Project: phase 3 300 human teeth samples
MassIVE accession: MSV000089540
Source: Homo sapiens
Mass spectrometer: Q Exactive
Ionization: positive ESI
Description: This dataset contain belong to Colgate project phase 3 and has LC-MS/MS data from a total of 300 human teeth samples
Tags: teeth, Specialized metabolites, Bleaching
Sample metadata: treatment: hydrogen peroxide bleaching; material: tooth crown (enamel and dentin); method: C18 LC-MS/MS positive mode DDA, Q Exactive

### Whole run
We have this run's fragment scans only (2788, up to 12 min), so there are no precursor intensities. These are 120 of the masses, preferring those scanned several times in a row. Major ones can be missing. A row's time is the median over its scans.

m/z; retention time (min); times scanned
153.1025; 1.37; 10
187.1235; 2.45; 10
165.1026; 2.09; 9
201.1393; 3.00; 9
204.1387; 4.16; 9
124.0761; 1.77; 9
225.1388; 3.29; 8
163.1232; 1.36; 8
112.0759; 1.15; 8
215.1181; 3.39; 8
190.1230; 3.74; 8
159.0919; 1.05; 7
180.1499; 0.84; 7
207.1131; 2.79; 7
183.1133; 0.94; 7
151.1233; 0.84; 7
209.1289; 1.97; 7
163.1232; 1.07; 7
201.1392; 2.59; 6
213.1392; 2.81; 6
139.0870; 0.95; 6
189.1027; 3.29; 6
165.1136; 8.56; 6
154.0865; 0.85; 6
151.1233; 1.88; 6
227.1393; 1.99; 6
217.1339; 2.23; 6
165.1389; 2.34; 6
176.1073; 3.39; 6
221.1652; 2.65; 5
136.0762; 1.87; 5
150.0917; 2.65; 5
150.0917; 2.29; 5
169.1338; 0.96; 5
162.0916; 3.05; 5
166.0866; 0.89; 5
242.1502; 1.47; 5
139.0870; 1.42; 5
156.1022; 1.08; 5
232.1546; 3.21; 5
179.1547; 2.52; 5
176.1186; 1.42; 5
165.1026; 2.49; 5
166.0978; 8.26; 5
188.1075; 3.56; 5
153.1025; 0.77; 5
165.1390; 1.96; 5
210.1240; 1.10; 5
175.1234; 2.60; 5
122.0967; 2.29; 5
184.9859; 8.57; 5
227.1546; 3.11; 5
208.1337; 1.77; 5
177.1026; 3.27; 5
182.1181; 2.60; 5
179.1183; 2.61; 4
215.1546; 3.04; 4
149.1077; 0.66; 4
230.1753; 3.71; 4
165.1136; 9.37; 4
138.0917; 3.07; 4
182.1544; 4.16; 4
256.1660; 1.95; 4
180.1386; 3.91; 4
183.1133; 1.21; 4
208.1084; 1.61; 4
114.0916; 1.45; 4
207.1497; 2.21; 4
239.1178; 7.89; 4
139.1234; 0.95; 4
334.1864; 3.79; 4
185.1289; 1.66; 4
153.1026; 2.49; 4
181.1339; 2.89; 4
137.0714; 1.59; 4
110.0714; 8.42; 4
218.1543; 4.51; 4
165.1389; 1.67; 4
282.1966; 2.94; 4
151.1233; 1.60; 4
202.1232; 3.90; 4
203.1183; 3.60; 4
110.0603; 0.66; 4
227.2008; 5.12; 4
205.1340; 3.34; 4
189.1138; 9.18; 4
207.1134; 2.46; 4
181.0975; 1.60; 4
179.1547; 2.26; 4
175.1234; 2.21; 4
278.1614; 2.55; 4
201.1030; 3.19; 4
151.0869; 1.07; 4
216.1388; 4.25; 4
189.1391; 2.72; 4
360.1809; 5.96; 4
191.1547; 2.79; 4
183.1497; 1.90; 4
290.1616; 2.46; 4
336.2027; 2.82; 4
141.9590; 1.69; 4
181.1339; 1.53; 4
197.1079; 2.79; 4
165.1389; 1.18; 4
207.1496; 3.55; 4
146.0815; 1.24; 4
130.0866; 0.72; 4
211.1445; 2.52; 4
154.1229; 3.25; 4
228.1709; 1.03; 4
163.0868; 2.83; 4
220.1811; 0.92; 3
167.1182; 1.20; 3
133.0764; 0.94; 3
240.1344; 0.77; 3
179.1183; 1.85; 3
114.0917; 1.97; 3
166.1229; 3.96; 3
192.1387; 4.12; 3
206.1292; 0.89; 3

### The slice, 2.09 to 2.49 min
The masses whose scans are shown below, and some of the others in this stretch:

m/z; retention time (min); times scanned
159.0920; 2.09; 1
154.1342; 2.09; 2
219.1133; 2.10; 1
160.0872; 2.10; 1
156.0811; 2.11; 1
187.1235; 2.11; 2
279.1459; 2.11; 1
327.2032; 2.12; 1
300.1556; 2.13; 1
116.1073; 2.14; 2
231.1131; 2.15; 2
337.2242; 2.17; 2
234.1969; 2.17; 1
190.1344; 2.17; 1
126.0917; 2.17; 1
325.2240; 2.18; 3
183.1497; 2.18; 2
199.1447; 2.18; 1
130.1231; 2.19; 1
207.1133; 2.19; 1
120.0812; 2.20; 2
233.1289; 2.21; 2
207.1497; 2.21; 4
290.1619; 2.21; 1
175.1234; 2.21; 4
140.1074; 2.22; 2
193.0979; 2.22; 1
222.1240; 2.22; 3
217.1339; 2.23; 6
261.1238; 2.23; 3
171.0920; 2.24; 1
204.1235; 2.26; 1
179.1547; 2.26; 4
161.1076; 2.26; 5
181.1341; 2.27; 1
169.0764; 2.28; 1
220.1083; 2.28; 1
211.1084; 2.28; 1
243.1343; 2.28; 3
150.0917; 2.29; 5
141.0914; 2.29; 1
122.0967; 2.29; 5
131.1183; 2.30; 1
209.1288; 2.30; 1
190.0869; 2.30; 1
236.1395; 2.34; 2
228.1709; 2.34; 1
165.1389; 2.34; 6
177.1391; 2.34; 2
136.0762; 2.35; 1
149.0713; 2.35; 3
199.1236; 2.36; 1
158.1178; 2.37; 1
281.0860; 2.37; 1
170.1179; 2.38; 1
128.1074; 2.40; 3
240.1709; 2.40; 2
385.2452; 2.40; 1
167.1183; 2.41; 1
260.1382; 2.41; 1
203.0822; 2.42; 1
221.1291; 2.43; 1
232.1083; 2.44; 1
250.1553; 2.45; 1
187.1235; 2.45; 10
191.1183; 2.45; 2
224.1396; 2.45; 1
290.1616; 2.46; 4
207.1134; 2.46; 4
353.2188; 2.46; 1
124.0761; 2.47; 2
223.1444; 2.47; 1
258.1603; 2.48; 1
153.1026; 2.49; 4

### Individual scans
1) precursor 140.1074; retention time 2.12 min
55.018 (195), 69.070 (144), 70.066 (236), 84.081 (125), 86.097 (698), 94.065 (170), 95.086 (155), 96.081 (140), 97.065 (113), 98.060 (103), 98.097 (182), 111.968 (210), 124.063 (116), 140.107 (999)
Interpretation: Ion C8H14NO+, likely [M+H]+ of C8H13NO; structure open.
Peaks:
  55.018 C3H3O+
  69.070 C5H9+
  70.066 C4H8N+
  84.081 C5H10N+
  86.097 C5H12N+
  94.065 C6H8N+
  95.086 C7H11+
  96.081 C6H10N+
  97.065 C6H9O+
  98.060 C5H8NO+
  98.097 C6H12N+
  140.107 precursor

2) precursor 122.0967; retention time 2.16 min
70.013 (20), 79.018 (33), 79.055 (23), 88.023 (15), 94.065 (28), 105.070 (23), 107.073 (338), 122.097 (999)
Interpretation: Comes out with scan 1, and together they fit one molecule, C8H13NO, as [M+H]+ there and [M+H-H2O]+ here. So this ion is probably C8H12N+.
Structure candidates for C8H11N [M+H]+, most likely first:
  23% 2,6-Xylidine, Cc1cccc(C)c1N
  6% 2,5-Xylidine, Cc1ccc(C)c(N)c1
  5% 3,5-Xylidine, Cc1cc(C)cc(N)c1
  4% 2,3-Xylidine, Cc1cccc(N)c1C
  4% 2,4-Dimethylaniline, Cc1ccc(N)c(C)c1
  58% other
Peaks:
  79.055 C6H7+
  94.065 C6H8N+
  105.070 C8H9+
  107.073 C7H9N+•
  122.097 precursor

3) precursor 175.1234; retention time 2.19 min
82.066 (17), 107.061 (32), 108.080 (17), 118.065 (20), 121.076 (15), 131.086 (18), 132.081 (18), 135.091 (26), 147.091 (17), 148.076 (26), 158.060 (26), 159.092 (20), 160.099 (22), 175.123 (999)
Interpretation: Ion formula probably C11H15N2+.
Structure candidates for C11H14N2 [M+H]+, most likely first:
  8% C=C(C)C1Cc2ncnc(C)c2C1
  4% 4-(4,5-dimethyl-2,3-dihydropyrrol-1-yl)pyridine, CC1=C(C)N(c2ccncc2)CC1
  88% other
Peaks:
  82.066 C5H8N+
  107.061 C6H7N2+
  108.080 C7H10N+
  118.065 C8H8N+
  121.076 C7H9N2+
  131.086 C10H11+
  132.081 C9H10N+
  135.091 C8H11N2+
  159.092 C10H11N2+
  160.099 C10H12N2+•
  175.123 precursor

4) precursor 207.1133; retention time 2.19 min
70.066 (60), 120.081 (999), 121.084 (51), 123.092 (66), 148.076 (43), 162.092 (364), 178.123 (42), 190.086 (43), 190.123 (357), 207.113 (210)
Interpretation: Ion formula C11H15N2O2+; adduct and structure open.
Structure candidates for C11H14N2O2 [M+H]+, most likely first:
  11% 2-acetamido-3-phenylpropanamide, CC(=O)NC(Cc1ccccc1)C(N)=O
  89% other
Peaks:
  70.066 C4H8N+
  120.081 C8H10N+
  123.092 C7H11N2+
  148.076 C9H10NO+
  162.092 C10H12NO+
  190.086 C11H12NO2+
  207.113 precursor

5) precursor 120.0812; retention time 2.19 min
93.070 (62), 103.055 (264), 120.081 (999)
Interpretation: Ion formula C8H10N+; adduct and structure open. This scan alone may not settle the call.
Peaks:
  93.070 C7H9+
  103.055 C8H7+
  120.081 precursor

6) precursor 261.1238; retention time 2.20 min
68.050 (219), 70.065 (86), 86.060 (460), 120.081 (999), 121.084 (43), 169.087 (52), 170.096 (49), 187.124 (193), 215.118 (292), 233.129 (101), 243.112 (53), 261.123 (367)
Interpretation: [M+H]+ of C14H16N2O3; probably cyclo(-L-Phe-D-6-Hyp), O=C1C(Cc2ccccc2)N=C(O)C2(O)CCCN12 or a near isomer. Class: Carboxylic acids and derivatives.
Structure candidates for C14H16N2O3 [M+H]+, most likely first:
  15% cyclo(-L-Phe-D-6-Hyp), O=C1C(Cc2ccccc2)N=C(O)C2(O)CCCN12
  15% cyclo(Phe-4-Hyp), O=C1C(Cc2ccccc2)N=C(O)C2CC(O)CN12
  8% 3S-hydroxylcyclo(S-Pro-S-Phe), O=C1NC(Cc2ccccc2)C(=O)N2C(O)CCC12
  62% other
Peaks:
  68.050 C4H6N+
  70.065 C4H8N+
  86.060 C4H8NO+
  120.081 C8H10N+
  169.087 C9H13O3+
  170.096 C12H12N+
  187.124 C12H15N2+
  215.118 C13H15N2O+
  233.129 C13H17N2O2+
  261.123 precursor

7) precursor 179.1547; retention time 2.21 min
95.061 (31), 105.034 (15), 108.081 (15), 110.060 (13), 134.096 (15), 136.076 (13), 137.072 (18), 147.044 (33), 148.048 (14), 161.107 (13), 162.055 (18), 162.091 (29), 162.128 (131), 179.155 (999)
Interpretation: Ion formula probably C11H19N2+.
Peaks:
  95.061 C5H7N2+
  108.081 C7H10N+
  134.096 C9H12N+
  162.128 C11H16N+
  179.155 precursor

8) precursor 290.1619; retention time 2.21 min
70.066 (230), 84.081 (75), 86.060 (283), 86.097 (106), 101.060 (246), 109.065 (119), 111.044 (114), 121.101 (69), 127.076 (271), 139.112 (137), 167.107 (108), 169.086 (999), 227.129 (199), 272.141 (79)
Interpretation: Fragments with one fitting formula: 139.112 C9H15O+, 127.076 C7H11O2+, 121.101 C9H13+, 111.044 C6H7O2+, 109.065 C7H9O+, 101.060 C5H9O2+, 86.097 C5H12N+, 86.060 C4H8NO+, 84.081 C5H10N+, 70.066 C4H8N+. Commonly read as 70.066 (proline immonium), though other structures fit.

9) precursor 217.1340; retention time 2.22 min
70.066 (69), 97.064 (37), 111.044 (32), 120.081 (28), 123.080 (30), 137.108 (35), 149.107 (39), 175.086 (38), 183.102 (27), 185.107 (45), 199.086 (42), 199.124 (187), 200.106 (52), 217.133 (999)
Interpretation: Ion C13H17N2O+, likely [M+H]+ of C13H16N2O; structure open.
Peaks:
  70.066 C4H8N+
  97.064 C6H9O+
  120.081 C8H10N+
  123.080 C8H11O+
  137.108 C8H13N2+
  149.107 C9H13N2+
  175.086 C10H11N2O+
  185.107 C12H13N2+
  199.124 C13H15N2+
  217.133 precursor

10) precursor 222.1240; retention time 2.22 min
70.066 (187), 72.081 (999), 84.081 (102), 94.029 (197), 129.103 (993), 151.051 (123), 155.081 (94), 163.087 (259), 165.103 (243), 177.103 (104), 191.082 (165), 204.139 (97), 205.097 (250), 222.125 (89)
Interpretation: Ion formula C11H16N3O2+; adduct and structure open. Class: Carboxylic acids and derivatives.
Peaks:
  70.066 C4H8N+
  72.081 C4H10N+
  84.081 C5H10N+
  94.029 C5H4NO+
  129.103 C6H13N2O+
  151.051 C7H7N2O2+
  155.081 C7H11N2O2+
  163.087 C9H11N2O+
  165.103 C9H13N2O+
  177.103 C10H13N2O+
  191.082 C10H11N2O2+
  205.097 C11H13N2O2+
  222.125 precursor

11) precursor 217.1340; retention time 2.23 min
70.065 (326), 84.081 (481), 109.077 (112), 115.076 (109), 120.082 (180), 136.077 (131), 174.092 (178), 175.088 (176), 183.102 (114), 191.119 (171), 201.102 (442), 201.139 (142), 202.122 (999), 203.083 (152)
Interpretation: Ion formula probably C13H17N2O+. This scan alone may not settle the call.
Peaks:
  70.065 C4H8N+
  84.081 C5H10N+
  109.077 C6H9N2+
  120.082 C8H10N+
  136.077 C8H10NO+
  174.092 C11H12NO+
  175.088 C10H11N2O+
  191.119 C11H15N2O+
  201.102 C12H13N2O+

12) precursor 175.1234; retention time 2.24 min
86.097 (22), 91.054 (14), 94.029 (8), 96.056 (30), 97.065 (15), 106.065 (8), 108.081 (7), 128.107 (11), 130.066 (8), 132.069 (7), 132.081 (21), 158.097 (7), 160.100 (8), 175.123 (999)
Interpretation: Ion formula C11H15N2+; adduct and structure open.
Structure candidates for C11H16N2O [M+H-H2O]+, most likely first:
  15% tocainide, Cc1cccc(C)c1NC(=O)C(C)N
  85% other
Peaks:
  86.097 C5H12N+
  91.054 C7H7+
  106.065 C7H8N+
  108.081 C7H10N+
  130.066 C9H8N+
  132.069 C8H8N2+•
  132.081 C9H10N+
  158.097 C11H12N+
  160.100 C10H12N2+•
  175.123 precursor

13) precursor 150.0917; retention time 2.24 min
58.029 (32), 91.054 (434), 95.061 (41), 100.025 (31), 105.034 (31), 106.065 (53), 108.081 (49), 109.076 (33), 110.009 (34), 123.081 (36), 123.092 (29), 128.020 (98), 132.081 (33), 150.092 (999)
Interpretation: Ion C9H12NO+, likely [M+H]+ of C9H11NO; structure open. Class: Benzene and substituted derivatives.
Structure candidates for C9H11NO [M+H]+, most likely first:
  14% N-Methyl-2-phenylacetamide, CNC(=O)Cc1ccccc1
  7% N-benzylacetamide, CC(=O)NCc1ccccc1
  79% other
Peaks:
  58.029 C2H4NO+
  91.054 C7H7+
  105.034 C7H5O+
  106.065 C7H8N+
  108.081 C7H10N+
  123.081 C8H11O+
  132.081 C9H10N+
  150.092 precursor

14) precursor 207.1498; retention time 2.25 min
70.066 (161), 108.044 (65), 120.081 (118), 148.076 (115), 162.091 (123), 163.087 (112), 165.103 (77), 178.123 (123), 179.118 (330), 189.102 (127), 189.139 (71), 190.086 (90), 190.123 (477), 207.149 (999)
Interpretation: Ion formula C12H19N2O+; adduct and structure open.
Peaks:
  70.066 C4H8N+
  108.044 C6H6NO+
  120.081 C8H10N+
  148.076 C9H10NO+
  162.091 C10H12NO+
  163.087 C9H11N2O+
  165.103 C9H13N2O+
  178.123 C11H16NO+
  179.118 C10H15N2O+
  189.139 C12H17N2+
  190.123 C12H16NO+
  207.149 precursor

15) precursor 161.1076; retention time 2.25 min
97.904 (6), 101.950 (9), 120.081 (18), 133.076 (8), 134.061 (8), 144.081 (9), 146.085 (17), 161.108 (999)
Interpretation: Ion formula C10H13N2+; adduct and structure open.
Peaks:
  120.081 C8H10N+
  133.076 C8H9N2+
  144.081 C10H10N+
  146.085 C9H10N2+•
  161.108 precursor

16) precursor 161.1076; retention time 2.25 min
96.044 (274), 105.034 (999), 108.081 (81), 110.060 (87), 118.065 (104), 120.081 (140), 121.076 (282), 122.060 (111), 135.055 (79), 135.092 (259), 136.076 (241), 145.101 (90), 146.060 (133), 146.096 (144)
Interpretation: Ion formula probably C10H13N2+. This scan alone may not settle the call. Much of the strong signal is not assigned to this ion.

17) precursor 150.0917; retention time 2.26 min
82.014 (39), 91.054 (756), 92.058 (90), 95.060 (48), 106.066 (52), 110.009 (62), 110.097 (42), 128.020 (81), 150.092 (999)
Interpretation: Ion formula C9H12NO+; adduct and structure open.
Peaks:
  91.054 C7H7+
  106.066 C7H8N+
  150.092 precursor

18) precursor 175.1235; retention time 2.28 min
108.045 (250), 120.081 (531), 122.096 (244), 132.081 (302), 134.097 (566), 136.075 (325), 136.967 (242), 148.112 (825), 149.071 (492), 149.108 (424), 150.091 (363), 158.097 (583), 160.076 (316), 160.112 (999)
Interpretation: Ion formula C11H15N2+; adduct and structure open.
Peaks:
  120.081 C8H10N+
  122.096 C8H12N+
  132.081 C9H10N+
  134.097 C9H12N+
  148.112 C10H14N+
  149.108 C9H13N2+
  158.097 C11H12N+

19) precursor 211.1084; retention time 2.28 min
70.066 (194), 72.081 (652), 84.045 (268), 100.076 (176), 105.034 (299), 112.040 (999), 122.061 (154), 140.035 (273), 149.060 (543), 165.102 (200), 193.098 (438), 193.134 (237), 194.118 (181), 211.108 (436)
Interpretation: Ion formula C10H15N2O3+; adduct and structure open.
Peaks:
  70.066 C4H8N+
  72.081 C4H10N+
  84.045 C4H6NO+
  100.076 C5H10NO+
  105.034 C7H5O+
  112.040 C5H6NO2+
  122.061 C7H8NO+
  140.035 C6H6NO3+
  149.060 C9H9O2+
  165.102 C9H13N2O+
  193.098 C10H13N2O2+
  211.108 precursor

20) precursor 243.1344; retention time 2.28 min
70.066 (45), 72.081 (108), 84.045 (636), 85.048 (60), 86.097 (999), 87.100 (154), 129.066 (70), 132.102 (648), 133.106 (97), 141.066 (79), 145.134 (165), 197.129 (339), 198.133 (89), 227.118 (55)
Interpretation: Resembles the [M+H]+ spectrum of Pyroglutamylvaline (CC(C)C(NC(=O)C1CCC(=O)N1)C(=O)O, m/z 229.1183); the precursor differs by +CH2. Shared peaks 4, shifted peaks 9. Likely C11H18N2O4, observed as [M+H]+. Treat the relationship as a lead only.
Peaks:
  70.066 C4H8N+
  72.081 C4H10N+
  84.045 C4H6NO+
  86.097 C5H12N+
  129.066 C5H9N2O2+
  132.102 C6H14NO2+
  197.129 C10H17N2O2+

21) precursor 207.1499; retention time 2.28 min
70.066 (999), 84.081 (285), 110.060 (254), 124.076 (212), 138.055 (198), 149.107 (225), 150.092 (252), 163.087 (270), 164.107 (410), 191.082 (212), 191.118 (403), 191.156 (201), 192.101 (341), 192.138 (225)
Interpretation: Ion formula probably C12H19N2O+. This scan alone may not settle the call.
Peaks:
  70.066 C4H8N+
  84.081 C5H10N+
  110.060 C6H8NO+
  124.076 C7H10NO+
  149.107 C9H13N2+
  150.092 C9H12NO+
  163.087 C9H11N2O+
  164.107 C10H14NO+
  191.118 C11H15N2O+

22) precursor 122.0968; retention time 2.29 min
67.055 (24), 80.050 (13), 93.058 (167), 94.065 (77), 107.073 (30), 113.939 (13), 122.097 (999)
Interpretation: Appears at about the same time as scan 1, and together they fit one molecule, C8H13NO, as [M+H]+ there and [M+H-H2O]+ here. That would make the ion C8H12N+.
Structure candidates for C8H11N [M+H]+, most likely first:
  15% N-ethylaniline, CCNc1ccccc1
  8% 4-ethylaniline, CCc1ccc(N)cc1
  77% other
Peaks:
  67.055 C5H7+
  80.050 C5H6N+
  93.058 C6H7N+•
  94.065 C6H8N+
  107.073 C7H9N+•
  122.097 precursor

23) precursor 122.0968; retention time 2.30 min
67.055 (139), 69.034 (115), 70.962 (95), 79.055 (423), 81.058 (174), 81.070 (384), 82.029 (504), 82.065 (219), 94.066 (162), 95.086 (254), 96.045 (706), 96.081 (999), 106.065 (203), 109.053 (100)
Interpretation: Elutes with scan 1, and the two masses fit one molecule, C8H13NO, as [M+H]+ there and [M+H-H2O]+ here. That would make the ion C8H12N+.
Peaks:
  67.055 C5H7+
  79.055 C6H7+
  81.070 C6H9+
  82.065 C5H8N+
  94.066 C6H8N+
  95.086 C7H11+
  96.081 C6H10N+
  106.065 C7H8N+

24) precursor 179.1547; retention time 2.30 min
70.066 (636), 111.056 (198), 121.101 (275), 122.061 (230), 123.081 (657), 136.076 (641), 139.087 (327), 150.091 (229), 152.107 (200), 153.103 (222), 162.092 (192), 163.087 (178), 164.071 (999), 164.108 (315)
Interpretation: Ion formula C11H19N2+; adduct and structure open. This scan alone may not settle the call. Much of the strong signal is not assigned to this ion.

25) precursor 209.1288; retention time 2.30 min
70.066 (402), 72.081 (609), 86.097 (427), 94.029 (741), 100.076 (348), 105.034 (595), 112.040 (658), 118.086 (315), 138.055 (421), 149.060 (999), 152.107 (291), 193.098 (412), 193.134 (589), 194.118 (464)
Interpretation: Ion formula probably C11H17N2O2+.
Peaks:
  70.066 C4H8N+
  72.081 C4H10N+
  86.097 C5H12N+
  94.029 C5H4NO+
  100.076 C5H10NO+
  105.034 C7H5O+
  112.040 C5H6NO2+
  118.086 C5H12NO2+
  138.055 C7H8NO2+
  149.060 C9H9O2+
  152.107 C9H14NO+
  193.098 C10H13N2O2+

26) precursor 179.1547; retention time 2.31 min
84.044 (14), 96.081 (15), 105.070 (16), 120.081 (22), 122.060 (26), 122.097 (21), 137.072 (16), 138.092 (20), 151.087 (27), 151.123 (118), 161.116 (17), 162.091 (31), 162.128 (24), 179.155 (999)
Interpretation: Ion formula C11H19N2+; adduct and structure open.
Peaks:
  96.081 C6H10N+
  105.070 C8H9+
  120.081 C8H10N+
  122.097 C8H12N+
  151.123 C9H15N2+
  162.128 C11H16N+
  179.155 precursor

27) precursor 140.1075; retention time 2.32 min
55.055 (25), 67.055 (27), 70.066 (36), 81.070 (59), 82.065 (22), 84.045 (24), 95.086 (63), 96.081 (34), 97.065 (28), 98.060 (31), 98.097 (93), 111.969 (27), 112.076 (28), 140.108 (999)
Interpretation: Ion formula C8H14NO+; adduct and structure open.
Peaks:
  55.055 C4H7+
  67.055 C5H7+
  70.066 C4H8N+
  81.070 C6H9+
  82.065 C5H8N+
  84.045 C4H6NO+
  95.086 C7H11+
  96.081 C6H10N+
  97.065 C6H9O+
  98.060 C5H8NO+
  98.097 C6H12N+
  112.076 C6H10NO+
  140.108 precursor

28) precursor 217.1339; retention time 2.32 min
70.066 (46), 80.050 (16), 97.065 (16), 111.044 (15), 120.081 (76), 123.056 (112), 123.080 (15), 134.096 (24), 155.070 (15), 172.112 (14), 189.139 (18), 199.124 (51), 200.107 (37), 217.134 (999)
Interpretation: Ion formula C13H17N2O+; adduct and structure open.
Peaks:
  70.066 C4H8N+
  80.050 C5H6N+
  97.065 C6H9O+
  120.081 C8H10N+
  123.056 C6H7N2O+
  123.080 C8H11O+
  134.096 C9H12N+
  172.112 C12H14N+
  189.139 C12H17N2+
  199.124 C13H15N2+
  200.107 C13H14NO+
  217.134 precursor

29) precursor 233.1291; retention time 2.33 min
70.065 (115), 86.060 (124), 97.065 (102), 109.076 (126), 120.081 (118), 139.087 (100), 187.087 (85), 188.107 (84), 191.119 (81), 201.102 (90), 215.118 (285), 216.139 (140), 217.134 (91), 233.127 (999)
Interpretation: Precursor loses CH4O to 201.102, C2H2O to 191.119, CH3NO to 188.107, C2H6O to 187.087. Fragments with one fitting formula: 139.087 C7H11N2O+, 120.081 C8H10N+, 109.076 C6H9N2+, 97.065 C6H9O+, 86.060 C4H8NO+, 70.065 C4H8N+. Commonly read as 120.081 (phenylalanine immonium), 70.065 (proline immonium), though other structures fit.

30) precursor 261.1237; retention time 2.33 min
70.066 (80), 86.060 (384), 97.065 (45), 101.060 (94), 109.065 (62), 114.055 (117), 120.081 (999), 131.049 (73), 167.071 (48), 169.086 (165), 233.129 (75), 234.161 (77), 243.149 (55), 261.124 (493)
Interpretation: Ion formula C14H17N2O3+; adduct and structure open. Class: Carboxylic acids and derivatives.
Peaks:
  70.066 C4H8N+
  86.060 C4H8NO+
  97.065 C6H9O+
  101.060 C5H9O2+
  109.065 C7H9O+
  114.055 C5H8NO2+
  120.081 C8H10N+
  131.049 C9H7O+
  167.071 C9H11O3+
  169.086 C9H13O3+
  233.129 C13H17N2O2+
  261.124 precursor

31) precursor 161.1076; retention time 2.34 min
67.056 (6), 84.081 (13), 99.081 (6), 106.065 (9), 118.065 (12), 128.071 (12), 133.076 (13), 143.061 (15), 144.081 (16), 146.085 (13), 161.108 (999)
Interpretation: Ion C10H13N2+, likely [M+H]+ of C10H12N2; structure open.
Structure candidates for C10H12N2 [M+H]+, most likely first:
  16% 3-methyl-1-phenyl-4,5-dihydro-1H-pyrazole, CC1=NN(c2ccccc2)CC1
  5% 4-methyl-6,7-dihydroquinolin-2-amine, Cc1cc(N)nc2c1=CCCC=2
  5% 4-azatricyclo[5.3.1.04,11]undeca-1(11),7,9-trien-8-amine, Nc1ccc2c3c1CCN3CC2
  74% other
Peaks:
  84.081 C5H10N+
  106.065 C7H8N+
  118.065 C8H8N+
  133.076 C8H9N2+
  144.081 C10H10N+
  146.085 C9H10N2+•
  161.108 precursor

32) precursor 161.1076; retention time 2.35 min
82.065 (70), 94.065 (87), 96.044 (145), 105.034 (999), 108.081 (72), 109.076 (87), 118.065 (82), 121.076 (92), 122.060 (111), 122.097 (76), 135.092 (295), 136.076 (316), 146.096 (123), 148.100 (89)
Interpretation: Ion formula C10H13N2+; adduct and structure open. Another ion of the same compound would help confirm this. Much of the strong signal is not assigned to this ion.

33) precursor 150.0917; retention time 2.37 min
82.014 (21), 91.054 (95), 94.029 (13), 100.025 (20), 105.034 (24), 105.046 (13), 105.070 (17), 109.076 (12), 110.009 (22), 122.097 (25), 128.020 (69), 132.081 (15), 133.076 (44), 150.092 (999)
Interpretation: Ion C9H12NO+, likely [M+H]+ of C9H11NO; structure open.
Structure candidates, most likely first:
  15% Cathinone, CC(N)C(=O)c1ccccc1 as [M+H]+
  4% [hydroxy(phenyl)methylidene]-dimethylazanium, C[N+](C)=C(O)c1ccccc1 as [M+H]+
  81% other
Peaks:
  91.054 C7H7+
  94.029 C5H4NO+
  105.034 C7H5O+
  105.070 C8H9+
  122.097 C8H12N+
  132.081 C9H10N+
  150.092 precursor

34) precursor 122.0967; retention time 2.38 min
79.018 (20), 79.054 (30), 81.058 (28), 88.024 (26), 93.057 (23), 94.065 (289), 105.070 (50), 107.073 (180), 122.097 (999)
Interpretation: This mass peaks at the same time as that of scan 1, and the two masses fit one molecule, C8H13NO, as [M+H]+ there and [M+H-H2O]+ here. The ion is then C8H12N+.
Peaks:
  79.054 C6H7+
  94.065 C6H8N+
  105.070 C8H9+
  107.073 C7H9N+•
  122.097 precursor

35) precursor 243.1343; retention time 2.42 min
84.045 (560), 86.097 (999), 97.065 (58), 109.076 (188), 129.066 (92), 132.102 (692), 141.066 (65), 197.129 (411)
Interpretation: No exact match. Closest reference: Pyroglutamylvaline, CC(C)C(NC(=O)C1CCC(=O)N1)C(=O)O ([M+H]+ 229.1183), shifted by +14.0157 (+CH2). (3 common, 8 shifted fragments) Likely C11H18N2O4, observed as [M+H]+. Likely change: one more CH2 (methylated form or homolog). Treat the relationship as a lead only.
Peaks:
  84.045 C4H6NO+
  86.097 C5H12N+
  129.066 C5H9N2O2+
  132.102 C6H14NO2+
  197.129 C10H17N2O2+

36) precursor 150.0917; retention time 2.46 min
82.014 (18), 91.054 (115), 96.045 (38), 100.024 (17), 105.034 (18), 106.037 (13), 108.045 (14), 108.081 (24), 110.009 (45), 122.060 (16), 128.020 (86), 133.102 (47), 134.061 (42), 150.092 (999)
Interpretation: Ion formula probably C9H12NO+.
Peaks:
  91.054 C7H7+
  96.045 C5H6NO+
  105.034 C7H5O+
  108.045 C6H6NO+
  108.081 C7H10N+
  122.060 C7H8NO+
  134.061 C8H8NO+
  150.092 precursor

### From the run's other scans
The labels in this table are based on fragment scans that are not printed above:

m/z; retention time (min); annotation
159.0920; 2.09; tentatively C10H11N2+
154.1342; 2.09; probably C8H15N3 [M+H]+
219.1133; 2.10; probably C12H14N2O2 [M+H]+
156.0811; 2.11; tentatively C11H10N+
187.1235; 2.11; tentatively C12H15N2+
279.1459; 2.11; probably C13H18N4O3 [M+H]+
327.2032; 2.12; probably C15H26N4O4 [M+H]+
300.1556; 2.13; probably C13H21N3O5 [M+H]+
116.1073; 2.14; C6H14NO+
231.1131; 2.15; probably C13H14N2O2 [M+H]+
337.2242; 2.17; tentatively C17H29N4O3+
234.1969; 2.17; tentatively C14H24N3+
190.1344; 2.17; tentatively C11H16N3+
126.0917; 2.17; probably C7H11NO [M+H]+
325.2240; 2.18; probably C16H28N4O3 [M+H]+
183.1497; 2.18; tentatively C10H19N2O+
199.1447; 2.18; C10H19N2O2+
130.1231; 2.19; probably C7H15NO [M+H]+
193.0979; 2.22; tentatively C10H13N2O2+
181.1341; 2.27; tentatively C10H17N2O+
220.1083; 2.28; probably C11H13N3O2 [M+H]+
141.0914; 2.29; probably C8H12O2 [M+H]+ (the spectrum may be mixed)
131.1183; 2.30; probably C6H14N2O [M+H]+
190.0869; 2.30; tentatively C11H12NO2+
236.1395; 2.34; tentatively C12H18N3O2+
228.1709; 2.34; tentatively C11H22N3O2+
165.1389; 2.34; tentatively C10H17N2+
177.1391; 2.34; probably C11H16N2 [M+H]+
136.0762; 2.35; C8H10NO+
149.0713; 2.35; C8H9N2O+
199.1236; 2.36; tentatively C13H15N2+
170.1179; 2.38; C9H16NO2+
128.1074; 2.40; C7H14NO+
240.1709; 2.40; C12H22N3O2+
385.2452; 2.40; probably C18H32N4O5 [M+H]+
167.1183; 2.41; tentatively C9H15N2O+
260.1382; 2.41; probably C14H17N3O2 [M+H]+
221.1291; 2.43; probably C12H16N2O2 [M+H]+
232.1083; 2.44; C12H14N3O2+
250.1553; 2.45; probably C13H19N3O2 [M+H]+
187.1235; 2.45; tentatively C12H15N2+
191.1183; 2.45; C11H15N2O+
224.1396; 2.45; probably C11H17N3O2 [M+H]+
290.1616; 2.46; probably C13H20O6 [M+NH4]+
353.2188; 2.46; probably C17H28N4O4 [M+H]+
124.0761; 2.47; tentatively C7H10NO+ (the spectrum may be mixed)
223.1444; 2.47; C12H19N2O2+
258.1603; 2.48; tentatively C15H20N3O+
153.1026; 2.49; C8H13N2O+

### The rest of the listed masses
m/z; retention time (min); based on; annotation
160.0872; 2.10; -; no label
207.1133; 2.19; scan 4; C11H15N2O2+
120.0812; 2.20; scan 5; probably C8H10N+
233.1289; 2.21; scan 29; no label
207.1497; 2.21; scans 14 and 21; C12H19N2O+
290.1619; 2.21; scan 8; no label
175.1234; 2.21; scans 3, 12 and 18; tentatively C11H15N2+
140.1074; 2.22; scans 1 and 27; probably C8H13NO [M+H]+
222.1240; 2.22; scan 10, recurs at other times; C11H16N3O2+ (perhaps background, or a peak's tail)
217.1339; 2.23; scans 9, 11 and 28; probably C13H16N2O [M+H]+
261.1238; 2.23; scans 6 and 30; likely cyclo(-L-Phe-D-6-Hyp) or an isomer, C14H16N2O3 [M+H]+
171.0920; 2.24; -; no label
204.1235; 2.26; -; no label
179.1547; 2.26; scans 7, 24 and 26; tentatively C11H19N2+
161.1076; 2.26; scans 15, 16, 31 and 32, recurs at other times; probably C10H12N2 [M+H]+ (perhaps background, or a peak's tail)
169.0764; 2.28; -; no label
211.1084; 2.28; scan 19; C10H15N2O3+
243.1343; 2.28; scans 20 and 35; probably C11H18N2O4 [M+H]+
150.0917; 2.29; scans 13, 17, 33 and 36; probably C9H11NO [M+H]+
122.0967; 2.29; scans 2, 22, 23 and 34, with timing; probably [M+H-H2O]+ of the molecule that gives 140.1074 (C8H13NO)
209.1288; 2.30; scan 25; tentatively C11H17N2O2+
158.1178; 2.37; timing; probably [M+NH4]+ of the molecule that gives 141.0914 (C8H12O2)
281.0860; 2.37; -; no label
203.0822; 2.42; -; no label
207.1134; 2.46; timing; probably [M+H-NH3]+ of the molecule that gives 224.1396 (C11H17N3O2)

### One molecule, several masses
- At 2.22 min, 2 masses probably come from one molecule, C8H13NO: 140.1074 [M+H]+ and 122.0967 [M+H-H2O]+.
- At 2.29 min, 2 masses probably come from one molecule, C8H12O2: 141.0914 [M+H]+ and 158.1178 [M+NH4]+.
- At 2.45 min, 2 masses probably come from one molecule, C11H17N3O2: 224.1396 [M+H]+ and 207.1134 [M+H-NH3]+.